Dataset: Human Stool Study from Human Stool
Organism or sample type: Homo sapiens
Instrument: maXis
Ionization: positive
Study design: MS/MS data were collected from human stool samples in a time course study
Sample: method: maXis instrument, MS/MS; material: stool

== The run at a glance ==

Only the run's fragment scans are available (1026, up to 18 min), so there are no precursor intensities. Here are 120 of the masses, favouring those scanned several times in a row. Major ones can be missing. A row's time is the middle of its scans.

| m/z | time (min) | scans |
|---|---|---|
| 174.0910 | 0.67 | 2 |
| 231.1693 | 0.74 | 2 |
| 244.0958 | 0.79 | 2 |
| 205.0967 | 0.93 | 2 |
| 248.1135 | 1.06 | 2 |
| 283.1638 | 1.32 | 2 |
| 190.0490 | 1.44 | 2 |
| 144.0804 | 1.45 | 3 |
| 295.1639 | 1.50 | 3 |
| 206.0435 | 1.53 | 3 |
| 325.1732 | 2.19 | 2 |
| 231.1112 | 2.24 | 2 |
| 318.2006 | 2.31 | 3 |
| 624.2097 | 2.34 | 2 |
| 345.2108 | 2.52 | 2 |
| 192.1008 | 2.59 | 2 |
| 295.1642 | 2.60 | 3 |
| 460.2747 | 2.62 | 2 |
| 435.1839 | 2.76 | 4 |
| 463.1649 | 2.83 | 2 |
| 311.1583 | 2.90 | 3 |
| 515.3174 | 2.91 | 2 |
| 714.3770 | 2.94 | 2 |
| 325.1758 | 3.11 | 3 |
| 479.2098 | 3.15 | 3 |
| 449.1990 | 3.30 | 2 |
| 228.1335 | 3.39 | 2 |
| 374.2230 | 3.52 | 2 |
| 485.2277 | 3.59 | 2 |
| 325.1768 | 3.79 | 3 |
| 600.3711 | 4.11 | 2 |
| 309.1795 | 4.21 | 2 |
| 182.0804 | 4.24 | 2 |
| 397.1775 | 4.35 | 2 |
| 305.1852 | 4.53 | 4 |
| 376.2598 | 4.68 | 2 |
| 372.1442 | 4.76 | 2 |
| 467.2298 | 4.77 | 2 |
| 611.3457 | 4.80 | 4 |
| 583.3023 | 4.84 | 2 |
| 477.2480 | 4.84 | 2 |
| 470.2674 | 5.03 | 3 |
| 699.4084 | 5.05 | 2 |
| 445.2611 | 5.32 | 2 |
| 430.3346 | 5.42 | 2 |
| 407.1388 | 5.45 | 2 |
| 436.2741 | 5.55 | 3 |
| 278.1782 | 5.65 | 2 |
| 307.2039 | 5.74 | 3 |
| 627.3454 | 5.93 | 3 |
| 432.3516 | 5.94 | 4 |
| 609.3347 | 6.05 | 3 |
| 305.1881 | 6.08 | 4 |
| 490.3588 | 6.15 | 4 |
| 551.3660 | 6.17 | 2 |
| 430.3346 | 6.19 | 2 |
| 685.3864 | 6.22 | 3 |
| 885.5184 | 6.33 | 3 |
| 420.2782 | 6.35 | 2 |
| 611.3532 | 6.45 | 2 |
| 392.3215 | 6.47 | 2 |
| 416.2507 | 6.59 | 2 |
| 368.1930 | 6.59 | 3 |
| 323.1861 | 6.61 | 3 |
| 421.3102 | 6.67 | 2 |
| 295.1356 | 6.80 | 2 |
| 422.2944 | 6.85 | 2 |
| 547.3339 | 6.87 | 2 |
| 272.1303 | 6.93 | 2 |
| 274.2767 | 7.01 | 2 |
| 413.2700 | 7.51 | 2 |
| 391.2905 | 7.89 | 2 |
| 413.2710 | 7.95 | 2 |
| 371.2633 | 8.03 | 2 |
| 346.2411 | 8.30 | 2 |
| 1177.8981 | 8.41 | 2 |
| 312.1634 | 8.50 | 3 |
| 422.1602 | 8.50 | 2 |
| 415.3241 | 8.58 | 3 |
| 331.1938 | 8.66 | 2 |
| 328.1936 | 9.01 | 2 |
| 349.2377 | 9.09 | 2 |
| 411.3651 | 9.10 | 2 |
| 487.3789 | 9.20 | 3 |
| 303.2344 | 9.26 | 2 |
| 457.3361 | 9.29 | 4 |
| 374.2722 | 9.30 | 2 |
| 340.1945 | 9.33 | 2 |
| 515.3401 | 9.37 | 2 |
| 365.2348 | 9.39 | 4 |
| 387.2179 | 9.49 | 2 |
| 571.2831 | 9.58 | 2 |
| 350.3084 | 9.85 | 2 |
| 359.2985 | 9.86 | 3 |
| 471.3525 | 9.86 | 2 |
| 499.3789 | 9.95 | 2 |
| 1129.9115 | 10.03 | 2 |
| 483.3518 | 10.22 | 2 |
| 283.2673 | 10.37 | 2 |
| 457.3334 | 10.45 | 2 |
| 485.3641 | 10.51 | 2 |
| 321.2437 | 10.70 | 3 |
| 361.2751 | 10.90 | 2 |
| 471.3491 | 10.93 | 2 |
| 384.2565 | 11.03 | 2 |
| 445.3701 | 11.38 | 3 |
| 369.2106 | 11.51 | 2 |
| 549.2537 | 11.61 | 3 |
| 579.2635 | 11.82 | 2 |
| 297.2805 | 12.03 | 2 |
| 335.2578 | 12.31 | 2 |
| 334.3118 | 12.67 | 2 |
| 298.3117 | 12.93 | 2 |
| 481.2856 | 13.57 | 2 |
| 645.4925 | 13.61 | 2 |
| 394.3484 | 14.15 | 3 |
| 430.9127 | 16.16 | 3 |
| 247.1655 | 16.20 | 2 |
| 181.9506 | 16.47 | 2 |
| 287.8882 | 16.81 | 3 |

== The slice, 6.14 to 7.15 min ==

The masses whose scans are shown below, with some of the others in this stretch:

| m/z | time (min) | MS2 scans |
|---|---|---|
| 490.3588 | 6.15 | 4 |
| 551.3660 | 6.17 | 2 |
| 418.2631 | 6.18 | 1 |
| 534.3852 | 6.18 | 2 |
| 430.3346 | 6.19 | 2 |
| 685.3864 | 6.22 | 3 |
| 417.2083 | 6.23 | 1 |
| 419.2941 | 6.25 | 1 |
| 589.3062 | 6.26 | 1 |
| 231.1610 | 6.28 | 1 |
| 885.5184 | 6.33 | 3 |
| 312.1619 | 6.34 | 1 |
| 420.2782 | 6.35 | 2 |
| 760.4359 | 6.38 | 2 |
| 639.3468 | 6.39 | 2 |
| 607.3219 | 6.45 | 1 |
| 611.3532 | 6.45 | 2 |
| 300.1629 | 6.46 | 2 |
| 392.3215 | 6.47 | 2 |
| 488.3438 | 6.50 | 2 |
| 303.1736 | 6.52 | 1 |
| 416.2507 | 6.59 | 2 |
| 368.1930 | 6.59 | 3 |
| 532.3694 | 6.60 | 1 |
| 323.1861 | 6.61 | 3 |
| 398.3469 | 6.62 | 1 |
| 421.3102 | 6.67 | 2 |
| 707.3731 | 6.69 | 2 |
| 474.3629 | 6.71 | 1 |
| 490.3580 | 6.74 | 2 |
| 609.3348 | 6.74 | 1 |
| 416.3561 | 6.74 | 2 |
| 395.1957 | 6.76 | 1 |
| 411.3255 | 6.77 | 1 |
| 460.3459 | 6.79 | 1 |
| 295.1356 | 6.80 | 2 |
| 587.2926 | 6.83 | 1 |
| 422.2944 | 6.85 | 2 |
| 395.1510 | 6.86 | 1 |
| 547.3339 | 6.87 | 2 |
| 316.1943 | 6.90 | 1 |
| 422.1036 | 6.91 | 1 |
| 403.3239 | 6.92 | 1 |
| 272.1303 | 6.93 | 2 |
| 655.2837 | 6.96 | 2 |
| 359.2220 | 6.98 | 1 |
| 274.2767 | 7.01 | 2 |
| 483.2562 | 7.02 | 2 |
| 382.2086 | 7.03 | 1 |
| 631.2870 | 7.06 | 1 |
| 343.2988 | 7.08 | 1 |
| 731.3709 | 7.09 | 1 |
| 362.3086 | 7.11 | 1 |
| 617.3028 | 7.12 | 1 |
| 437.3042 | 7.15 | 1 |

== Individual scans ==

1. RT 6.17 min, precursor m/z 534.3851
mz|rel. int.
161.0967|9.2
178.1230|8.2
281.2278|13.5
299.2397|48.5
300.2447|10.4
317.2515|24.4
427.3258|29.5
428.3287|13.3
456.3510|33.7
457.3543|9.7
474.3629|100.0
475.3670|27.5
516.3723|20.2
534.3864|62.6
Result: Mass differences fit H2O to 516.3723, C2H4O2 to 474.3629. Ranked ion formulas (unconfirmed): C31H52NO6+ 0.79. Under C31H52NO6+: fragment formulas: 516.3723 C31H50NO5+, 474.3629 C29H48NO4+, 456.3510 C29H46NO3+, 427.3258 C28H43O3+, 317.2515 C21H33O2+, 299.2397 C21H31O+, 281.2278 C21H29+, 178.1230 C11H16NO+, 161.0967 C11H13O+.

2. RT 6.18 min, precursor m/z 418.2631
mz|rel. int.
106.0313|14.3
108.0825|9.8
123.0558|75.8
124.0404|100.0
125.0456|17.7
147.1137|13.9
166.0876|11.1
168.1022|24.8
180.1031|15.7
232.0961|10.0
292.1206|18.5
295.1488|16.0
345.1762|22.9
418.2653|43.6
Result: Tentative composition C24H36NO5+.

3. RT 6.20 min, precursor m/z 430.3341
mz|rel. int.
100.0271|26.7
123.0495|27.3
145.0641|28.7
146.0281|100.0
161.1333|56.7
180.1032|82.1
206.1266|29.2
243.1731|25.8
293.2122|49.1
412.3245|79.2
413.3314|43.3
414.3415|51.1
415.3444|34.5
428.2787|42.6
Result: Tentative composition C27H44NO3+. Some main peaks are unassigned, so the spectrum may be mixed.

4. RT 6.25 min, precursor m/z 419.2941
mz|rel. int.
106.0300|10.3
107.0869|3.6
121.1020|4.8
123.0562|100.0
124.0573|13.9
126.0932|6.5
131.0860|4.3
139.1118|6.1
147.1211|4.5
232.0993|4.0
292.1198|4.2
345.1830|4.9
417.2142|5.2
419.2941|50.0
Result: Low-mass fragments fit 126.0932 C7H12NO+. Ranked ion formulas (unconfirmed): C24H39N2O4+ 0.43.

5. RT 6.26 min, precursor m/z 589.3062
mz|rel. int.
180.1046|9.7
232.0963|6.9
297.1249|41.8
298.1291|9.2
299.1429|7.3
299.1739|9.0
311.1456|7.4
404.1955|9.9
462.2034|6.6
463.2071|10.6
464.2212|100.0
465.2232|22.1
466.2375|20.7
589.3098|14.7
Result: Likely formula C33H40N4O6 ([M+H]+, ion C33H41N4O6+). (p = 0.78).
Fragment ions: 589.3098: C33H41N4O6+ (precursor); 463.2071: C30H27N2O3+; 462.2034: C26H28N3O5+; 311.1456: C23H19O+; 299.1739: C13H23N4O4+; 297.1249: C17H17N2O3+
Structure candidates for C33H40N4O6 [M+H]+, most likely first: CCC1=C(C)C(C=c2[nH]c(=Cc3[nH]c(CC4NC(=O)C(C)=C4CC)c(C)c3CCC(=O)O)c(CCC(=O)O)c2C)=NC1=O 47%; none of these 53%

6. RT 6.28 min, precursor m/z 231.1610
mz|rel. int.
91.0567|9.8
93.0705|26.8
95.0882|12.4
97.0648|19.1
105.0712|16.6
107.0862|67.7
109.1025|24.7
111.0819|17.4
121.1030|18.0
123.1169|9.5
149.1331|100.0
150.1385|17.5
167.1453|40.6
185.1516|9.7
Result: Likely formula C12H22O4 ([M+H]+, ion C12H23O4+). (p = 0.97).
Fragment ions: 149.1331: C11H17+; 123.1169: C9H15+; 121.1030: C9H13+; 111.0819: C7H11O+; 109.1025: C8H13+; 107.0862: C8H11+; 105.0712: C8H9+; 97.0648: C6H9O+; 93.0705: C7H9+
Structure candidates for C12H22O4 [M+H]+, most likely first: Dodecanedioic acid, O=C(O)CCCCCCCCCCC(=O)O 21%; none of these 79%

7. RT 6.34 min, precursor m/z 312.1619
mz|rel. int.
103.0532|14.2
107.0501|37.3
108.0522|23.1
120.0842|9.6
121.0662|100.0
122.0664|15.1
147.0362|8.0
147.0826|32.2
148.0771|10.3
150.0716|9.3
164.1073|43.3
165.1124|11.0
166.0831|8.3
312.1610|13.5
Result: Likely formula C19H21NO3 ([M+H]+, ion C19H22NO3+). (p = 0.88).
Fragment ions: 312.1610: C19H22NO3+ (precursor); 164.1073: C10H14NO+; 148.0771: C9H10NO+; 121.0662: C8H9O+; 107.0501: C7H7O+

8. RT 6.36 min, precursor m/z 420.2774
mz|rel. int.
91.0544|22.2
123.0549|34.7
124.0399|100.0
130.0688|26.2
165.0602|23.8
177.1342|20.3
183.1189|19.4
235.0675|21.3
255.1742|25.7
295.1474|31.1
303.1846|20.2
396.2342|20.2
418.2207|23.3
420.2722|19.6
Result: Tentative composition C24H38NO5+. Some main peaks are unassigned, so the spectrum may be mixed.

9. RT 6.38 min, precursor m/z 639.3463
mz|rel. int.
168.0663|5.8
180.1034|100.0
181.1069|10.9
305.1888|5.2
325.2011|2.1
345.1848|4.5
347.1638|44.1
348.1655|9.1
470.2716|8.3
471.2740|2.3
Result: Likely formula C34H46N4O8 ([M+H]+, ion C34H47N4O8+). (p = 0.77).
Fragment ions: 470.2716: C31H36NO3+; 305.1888: C17H25N2O3+; 180.1034: C10H14NO2+; 168.0663: C8H10NO3+

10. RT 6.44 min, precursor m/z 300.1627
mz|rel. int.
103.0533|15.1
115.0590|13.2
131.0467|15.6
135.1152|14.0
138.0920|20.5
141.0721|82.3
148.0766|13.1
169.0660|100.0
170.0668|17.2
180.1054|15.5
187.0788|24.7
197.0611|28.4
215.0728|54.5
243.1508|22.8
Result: Tentative composition C18H22NO3+. This scan alone may not settle the call. Some main peaks are unassigned, so the spectrum may be mixed.

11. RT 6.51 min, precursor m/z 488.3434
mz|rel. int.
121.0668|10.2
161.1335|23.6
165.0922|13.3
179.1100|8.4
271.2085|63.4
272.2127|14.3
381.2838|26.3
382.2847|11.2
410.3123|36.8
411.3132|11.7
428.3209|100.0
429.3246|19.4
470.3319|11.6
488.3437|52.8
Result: Likely formula C29H45NO5 ([M+H]+, ion C29H46NO5+). (p = 0.95). Likely class: Steroids and steroid derivatives.
Fragment ions: 488.3437: C29H46NO5+ (precursor); 470.3319: C29H44NO4+; 428.3209: C27H42NO3+; 271.2085: C19H27O+; 165.0922: C10H13O2+; 161.1335: C12H17+

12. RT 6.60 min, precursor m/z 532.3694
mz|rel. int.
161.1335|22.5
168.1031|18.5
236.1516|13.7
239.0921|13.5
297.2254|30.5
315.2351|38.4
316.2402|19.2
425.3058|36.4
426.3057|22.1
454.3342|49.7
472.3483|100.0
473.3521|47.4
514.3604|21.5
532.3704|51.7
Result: Tentative composition C31H50NO6+. (p = 0.66).
Fragment ions: 532.3704: C31H50NO6+ (precursor); 454.3342: C29H44NO3+; 425.3058: C28H41O3+; 316.2402: C21H32O2+•; 315.2351: C21H31O2+; 239.0921: C12H15O5+; 236.1516: C10H22NO5+; 168.1031: C9H14NO2+; 161.1335: C12H17+

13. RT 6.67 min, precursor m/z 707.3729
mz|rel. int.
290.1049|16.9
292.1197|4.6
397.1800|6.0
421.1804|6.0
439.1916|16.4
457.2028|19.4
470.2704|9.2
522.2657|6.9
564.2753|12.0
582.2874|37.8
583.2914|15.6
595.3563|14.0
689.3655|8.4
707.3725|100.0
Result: Ranked ion formulas (unconfirmed): C43H51N2O7+ 0.12.

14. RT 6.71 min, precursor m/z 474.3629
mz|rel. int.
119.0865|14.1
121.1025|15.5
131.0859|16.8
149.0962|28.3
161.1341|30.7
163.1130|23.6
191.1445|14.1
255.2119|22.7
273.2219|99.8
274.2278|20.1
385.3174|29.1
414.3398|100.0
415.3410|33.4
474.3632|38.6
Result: The ion is C29H48NO4+. (p = 0.99).
Fragment ions: 474.3632: C29H48NO4+ (precursor); 414.3398: C27H44NO2+; 273.2219: C19H29O+; 255.2119: C19H27+; 191.1445: C13H19O+; 163.1130: C11H15O+; 161.1341: C12H17+; 149.0962: C10H13O+; 131.0859: C10H11+; 121.1025: C9H13+; 119.0865: C9H11+

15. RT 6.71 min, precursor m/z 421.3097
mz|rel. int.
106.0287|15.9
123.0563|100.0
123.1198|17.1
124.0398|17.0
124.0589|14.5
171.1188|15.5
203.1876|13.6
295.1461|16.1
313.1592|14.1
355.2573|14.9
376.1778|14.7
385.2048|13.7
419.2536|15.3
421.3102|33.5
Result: Tentative composition C27H42NaO2+. This ion alone may not settle the call. Some main peaks are unassigned, so the spectrum may be mixed.

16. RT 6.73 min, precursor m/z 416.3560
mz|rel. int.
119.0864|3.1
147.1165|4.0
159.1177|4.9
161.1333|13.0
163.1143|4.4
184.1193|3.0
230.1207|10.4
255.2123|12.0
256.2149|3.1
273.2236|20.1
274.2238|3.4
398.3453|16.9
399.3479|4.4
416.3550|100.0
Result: Likely Tomatidine, CC1CCC2(NC1)OC1CC3C4CCC5CC(O)CCC5(C)C4CCC3(C)C1C2C (C27H45NO2, [M+H]+). (p = 0.84).
Fragment ions: 416.3550: C27H46NO2+ (precursor); 398.3453: C27H44NO+; 273.2236: C19H29O+; 255.2123: C19H27+; 161.1333: C12H17+; 159.1177: C12H15+; 147.1165: C11H15+; 119.0864: C9H11+
Structure candidates for C27H45NO2 [M+H]+, most likely first: Tomatidine, CC1CCC2(NC1)OC1CC3C4CCC5CC(O)CCC5(C)C4CCC3(C)C1C2C 84%; none of these 16%

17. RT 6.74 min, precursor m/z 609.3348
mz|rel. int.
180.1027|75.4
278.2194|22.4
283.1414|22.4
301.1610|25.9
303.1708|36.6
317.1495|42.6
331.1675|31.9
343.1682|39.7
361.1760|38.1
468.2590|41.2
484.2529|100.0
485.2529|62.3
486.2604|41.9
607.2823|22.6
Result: Likely formula C33H44N4O7 ([M+H]+, ion C33H45N4O7+). (p = 0.81). Likely class: Tetrapyrroles and derivatives. This scan alone may not settle the call.
Fragment ions: 486.2604: C26H36N3O6+; 485.2529: C28H37O7+; 484.2529: C31H34NO4+; 343.1682: C19H23N2O4+; 331.1675: C18H23N2O4+; 303.1708: C17H23N2O3+; 301.1610: C22H21O+; 283.1414: C12H19N4O4+; 180.1027: C10H14NO2+
Structure candidates for C33H44N4O7 [M+H]+, most likely first: CCC1=C(C)C(Cc2[nH]c(Cc3[nH]c(CC4NC(=O)C(C)=C4CCO)c(C)c3CCC(=O)O)c(CCC(=O)O)c2C)NC1=O 11%; none of these 89%

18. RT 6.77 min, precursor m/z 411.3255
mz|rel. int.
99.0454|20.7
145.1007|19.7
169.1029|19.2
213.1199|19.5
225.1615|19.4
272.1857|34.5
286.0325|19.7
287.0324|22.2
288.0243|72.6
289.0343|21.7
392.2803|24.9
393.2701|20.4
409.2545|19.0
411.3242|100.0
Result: Low-mass fragments fit 169.1029 C13H13+, 99.0454 C5H7O2+.

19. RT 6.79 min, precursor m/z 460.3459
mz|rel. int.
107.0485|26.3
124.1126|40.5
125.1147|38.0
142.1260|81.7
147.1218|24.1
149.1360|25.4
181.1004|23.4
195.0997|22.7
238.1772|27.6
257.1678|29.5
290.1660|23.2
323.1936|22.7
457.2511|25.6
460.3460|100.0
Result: Tentative composition C28H46NO4+. This scan alone may not settle the call. Some main peaks are unassigned, so the spectrum may be mixed.

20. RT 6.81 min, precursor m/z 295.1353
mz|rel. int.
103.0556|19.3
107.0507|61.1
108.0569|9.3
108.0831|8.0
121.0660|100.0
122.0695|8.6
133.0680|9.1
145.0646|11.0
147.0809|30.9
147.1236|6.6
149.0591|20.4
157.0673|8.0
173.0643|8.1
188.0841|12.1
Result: The ion is C19H19O3+. (p = 1.00).
Fragment ions: 188.0841: C12H12O2+•; 147.0809: C10H11O+; 145.0646: C10H9O+; 121.0660: C8H9O+; 107.0507: C7H7O+; 103.0556: C8H7+

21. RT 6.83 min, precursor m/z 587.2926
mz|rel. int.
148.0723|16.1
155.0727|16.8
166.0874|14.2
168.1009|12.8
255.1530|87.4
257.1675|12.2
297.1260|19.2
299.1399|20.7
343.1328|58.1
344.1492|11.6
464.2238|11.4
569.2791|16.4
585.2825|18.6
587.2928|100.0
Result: Tentative composition C33H39N4O6+. This scan alone may not settle the call. (p = 0.74).
Fragment ions: 587.2928: C33H39N4O6+ (precursor); 569.2791: C33H37N4O5+; 299.1399: C17H19N2O3+; 297.1260: C17H17N2O3+; 257.1675: C16H21N2O+; 168.1009: C7H12N4O+•; 166.0874: C9H12NO2+; 155.0727: C11H9N+•; 148.0723: C4H10N3O3+
Structure candidates for C33H38N4O6 [M+H]+, most likely first: CC=C1C(=Cc2[nH]c(C=c3[nH]c(=CC4=NC(=O)C(CC)=C4C)c(C)c3CCC(=O)O)c(CCC(=O)O)c2C)N=C(O)C1C 9%; CCC1=C(C)C(C=c2[nH]c(=Cc3[nH]c(C=C4NC(=O)C(C)=C4CC)c(C)c3CCC(=O)O)c(CCC(=O)O)c2C)=NC1=O 7%; none of these 84%

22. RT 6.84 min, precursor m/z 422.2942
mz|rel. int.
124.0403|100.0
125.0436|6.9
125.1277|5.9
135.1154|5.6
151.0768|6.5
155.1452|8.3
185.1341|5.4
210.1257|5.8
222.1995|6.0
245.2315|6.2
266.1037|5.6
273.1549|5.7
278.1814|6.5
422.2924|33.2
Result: Tentative composition C24H40NO5+. (p = 0.56).
Fragment ions: 422.2924: C24H40NO5+ (precursor); 266.1037: C13H16NO5+; 185.1341: C14H17+; 151.0768: C9H11O2+; 124.0403: C6H6NO2+

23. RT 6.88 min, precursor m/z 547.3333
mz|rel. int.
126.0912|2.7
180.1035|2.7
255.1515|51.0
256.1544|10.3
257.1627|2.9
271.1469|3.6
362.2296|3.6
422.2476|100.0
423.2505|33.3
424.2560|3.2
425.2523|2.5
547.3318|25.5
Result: Likely formula C32H42N4O4 ([M+H]+, ion C32H43N4O4+). (p = 0.79).
Fragment ions: 547.3318: C32H43N4O4+ (precursor); 255.1515: C16H19N2O+

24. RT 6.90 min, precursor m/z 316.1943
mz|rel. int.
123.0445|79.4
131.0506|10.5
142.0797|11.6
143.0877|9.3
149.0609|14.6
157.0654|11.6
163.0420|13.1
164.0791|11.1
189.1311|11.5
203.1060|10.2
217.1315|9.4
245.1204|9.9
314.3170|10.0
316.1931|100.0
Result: Likely formula C19H25NO3 ([M+H]+, ion C19H26NO3+). This scan alone may not settle the call. (p = 0.78).
Fragment ions: 316.1931: C19H26NO3+ (precursor); 157.0654: C11H9O+; 149.0609: C9H9O2+; 142.0797: C11H10+•; 131.0506: C9H7O+; 123.0445: C7H7O2+

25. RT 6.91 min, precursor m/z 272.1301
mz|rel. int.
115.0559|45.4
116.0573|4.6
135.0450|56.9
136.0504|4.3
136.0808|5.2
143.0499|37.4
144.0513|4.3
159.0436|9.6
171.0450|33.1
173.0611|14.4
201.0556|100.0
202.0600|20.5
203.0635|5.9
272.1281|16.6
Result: Level 2: Piperyline | C16H17NO3 | [M+H]+ | O=C(C=CC=Cc1ccc2c(c1)OCO2)N1CCCC1.
Fragment ions: 272.1281: C16H18NO3+ (precursor); 201.0556: C12H9O3+ (*C(=O)C=CC=Cc1ccc2c(c1)OCO2); 173.0611: C11H9O2+ (*C=CC=Cc1ccc2c(c1)OCO2); 171.0450: C11H7O2+; 143.0499: C10H7O+; 135.0450: C8H7O2+; 115.0559: C9H7+

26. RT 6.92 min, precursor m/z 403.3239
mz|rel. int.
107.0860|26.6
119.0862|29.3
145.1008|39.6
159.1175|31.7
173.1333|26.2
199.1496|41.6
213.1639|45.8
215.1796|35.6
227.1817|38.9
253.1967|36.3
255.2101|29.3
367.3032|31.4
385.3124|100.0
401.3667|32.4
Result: The ion is C26H43O3+. (p = 1.00).
Fragment ions: 385.3124: C26H41O2+; 367.3032: C26H39O+; 255.2101: C19H27+; 227.1817: C17H23+; 215.1796: C16H23+; 213.1639: C16H21+; 199.1496: C15H19+; 173.1333: C13H17+; 159.1175: C12H15+; 145.1008: C11H13+; 119.0862: C9H11+; 107.0860: C8H11+

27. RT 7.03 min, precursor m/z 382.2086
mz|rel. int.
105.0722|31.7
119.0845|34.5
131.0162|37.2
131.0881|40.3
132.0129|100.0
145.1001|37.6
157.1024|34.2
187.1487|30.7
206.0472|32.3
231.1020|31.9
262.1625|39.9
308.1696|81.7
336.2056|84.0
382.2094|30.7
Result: Low-mass fragments fit 157.1024 C12H13+.

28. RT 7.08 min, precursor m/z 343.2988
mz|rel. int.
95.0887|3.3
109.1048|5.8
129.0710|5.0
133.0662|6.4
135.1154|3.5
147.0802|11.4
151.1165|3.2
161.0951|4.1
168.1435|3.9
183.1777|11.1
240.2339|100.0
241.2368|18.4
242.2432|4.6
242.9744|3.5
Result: The ion is C19H39N2O3+. (p = 0.99). Likely class: Carboxylic acids and derivatives.
Fragment ions: 240.2339: C15H30NO+; 147.0802: C10H11O+; 133.0662: C9H9O+; 129.0710: C10H9+

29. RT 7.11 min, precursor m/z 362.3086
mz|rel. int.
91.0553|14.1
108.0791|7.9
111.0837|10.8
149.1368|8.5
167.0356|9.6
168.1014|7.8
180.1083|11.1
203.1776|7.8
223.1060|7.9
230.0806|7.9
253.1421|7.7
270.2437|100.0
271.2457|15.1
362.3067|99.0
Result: The ion is C23H40NO2+. (p = 0.94).
Fragment ions: 362.3067: C23H40NO2+ (precursor); 270.2437: C16H32NO2+; 91.0553: C7H7+

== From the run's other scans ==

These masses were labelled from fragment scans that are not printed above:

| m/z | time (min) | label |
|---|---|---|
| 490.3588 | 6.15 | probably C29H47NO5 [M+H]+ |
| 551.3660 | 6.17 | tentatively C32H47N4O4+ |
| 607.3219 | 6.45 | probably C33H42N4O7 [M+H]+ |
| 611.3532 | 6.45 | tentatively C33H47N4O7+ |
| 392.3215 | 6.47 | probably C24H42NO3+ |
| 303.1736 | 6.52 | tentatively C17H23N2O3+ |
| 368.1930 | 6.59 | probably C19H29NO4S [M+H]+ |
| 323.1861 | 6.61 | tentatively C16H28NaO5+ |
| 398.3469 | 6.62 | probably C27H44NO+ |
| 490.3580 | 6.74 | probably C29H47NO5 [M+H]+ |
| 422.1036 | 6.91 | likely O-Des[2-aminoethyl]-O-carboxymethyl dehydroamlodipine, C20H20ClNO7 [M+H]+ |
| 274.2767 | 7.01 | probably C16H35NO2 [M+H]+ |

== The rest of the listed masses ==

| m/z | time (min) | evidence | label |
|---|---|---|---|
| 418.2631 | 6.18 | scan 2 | tentatively C24H36NO5+ |
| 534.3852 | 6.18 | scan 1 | unassigned |
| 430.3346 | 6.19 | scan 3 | tentatively C27H44NO3+ (the spectrum may be mixed) |
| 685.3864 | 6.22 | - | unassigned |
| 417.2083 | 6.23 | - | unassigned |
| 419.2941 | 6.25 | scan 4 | unassigned |
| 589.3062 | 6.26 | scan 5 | probably C33H40N4O6 [M+H]+ |
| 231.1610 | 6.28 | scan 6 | probably C12H22O4 [M+H]+ |
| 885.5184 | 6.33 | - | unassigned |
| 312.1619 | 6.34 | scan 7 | probably C19H21NO3 [M+H]+ |
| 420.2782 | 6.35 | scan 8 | tentatively C24H38NO5+ (the spectrum may be mixed) |
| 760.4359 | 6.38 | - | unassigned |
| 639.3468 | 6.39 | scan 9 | probably C34H46N4O8 [M+H]+ |
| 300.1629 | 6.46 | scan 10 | tentatively C18H22NO3+ (the spectrum may be mixed) |
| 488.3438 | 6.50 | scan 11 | probably C29H45NO5 [M+H]+ |
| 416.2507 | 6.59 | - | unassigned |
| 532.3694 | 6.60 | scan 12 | tentatively C31H50NO6+ |
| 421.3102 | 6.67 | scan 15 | tentatively C27H42NaO2+ (the spectrum may be mixed) |
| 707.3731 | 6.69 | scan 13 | unassigned |
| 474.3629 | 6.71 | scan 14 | C29H48NO4+ |
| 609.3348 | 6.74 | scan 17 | probably C33H44N4O7 [M+H]+ |
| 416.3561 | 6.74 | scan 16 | likely Tomatidine, C27H45NO2 [M+H]+ |
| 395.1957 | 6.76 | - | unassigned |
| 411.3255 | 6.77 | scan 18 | unassigned |
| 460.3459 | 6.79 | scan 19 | tentatively C28H46NO4+ (the spectrum may be mixed) |
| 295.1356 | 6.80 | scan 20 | C19H19O3+ |
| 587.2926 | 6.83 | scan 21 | tentatively C33H39N4O6+ |
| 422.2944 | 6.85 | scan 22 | tentatively C24H40NO5+ |
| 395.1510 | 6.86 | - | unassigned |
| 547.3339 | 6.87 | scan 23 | probably C32H42N4O4 [M+H]+ |
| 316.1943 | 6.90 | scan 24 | probably C19H25NO3 [M+H]+ |
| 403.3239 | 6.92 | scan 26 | C26H43O3+ |
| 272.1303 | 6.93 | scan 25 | putatively Piperyline, C16H17NO3 [M+H]+ |
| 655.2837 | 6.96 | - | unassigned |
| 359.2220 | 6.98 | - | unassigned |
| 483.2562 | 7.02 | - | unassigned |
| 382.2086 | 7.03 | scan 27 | unassigned |
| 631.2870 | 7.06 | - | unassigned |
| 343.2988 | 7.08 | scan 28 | C19H39N2O3+ |
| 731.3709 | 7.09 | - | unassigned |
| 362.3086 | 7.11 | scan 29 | C23H40NO2+ |
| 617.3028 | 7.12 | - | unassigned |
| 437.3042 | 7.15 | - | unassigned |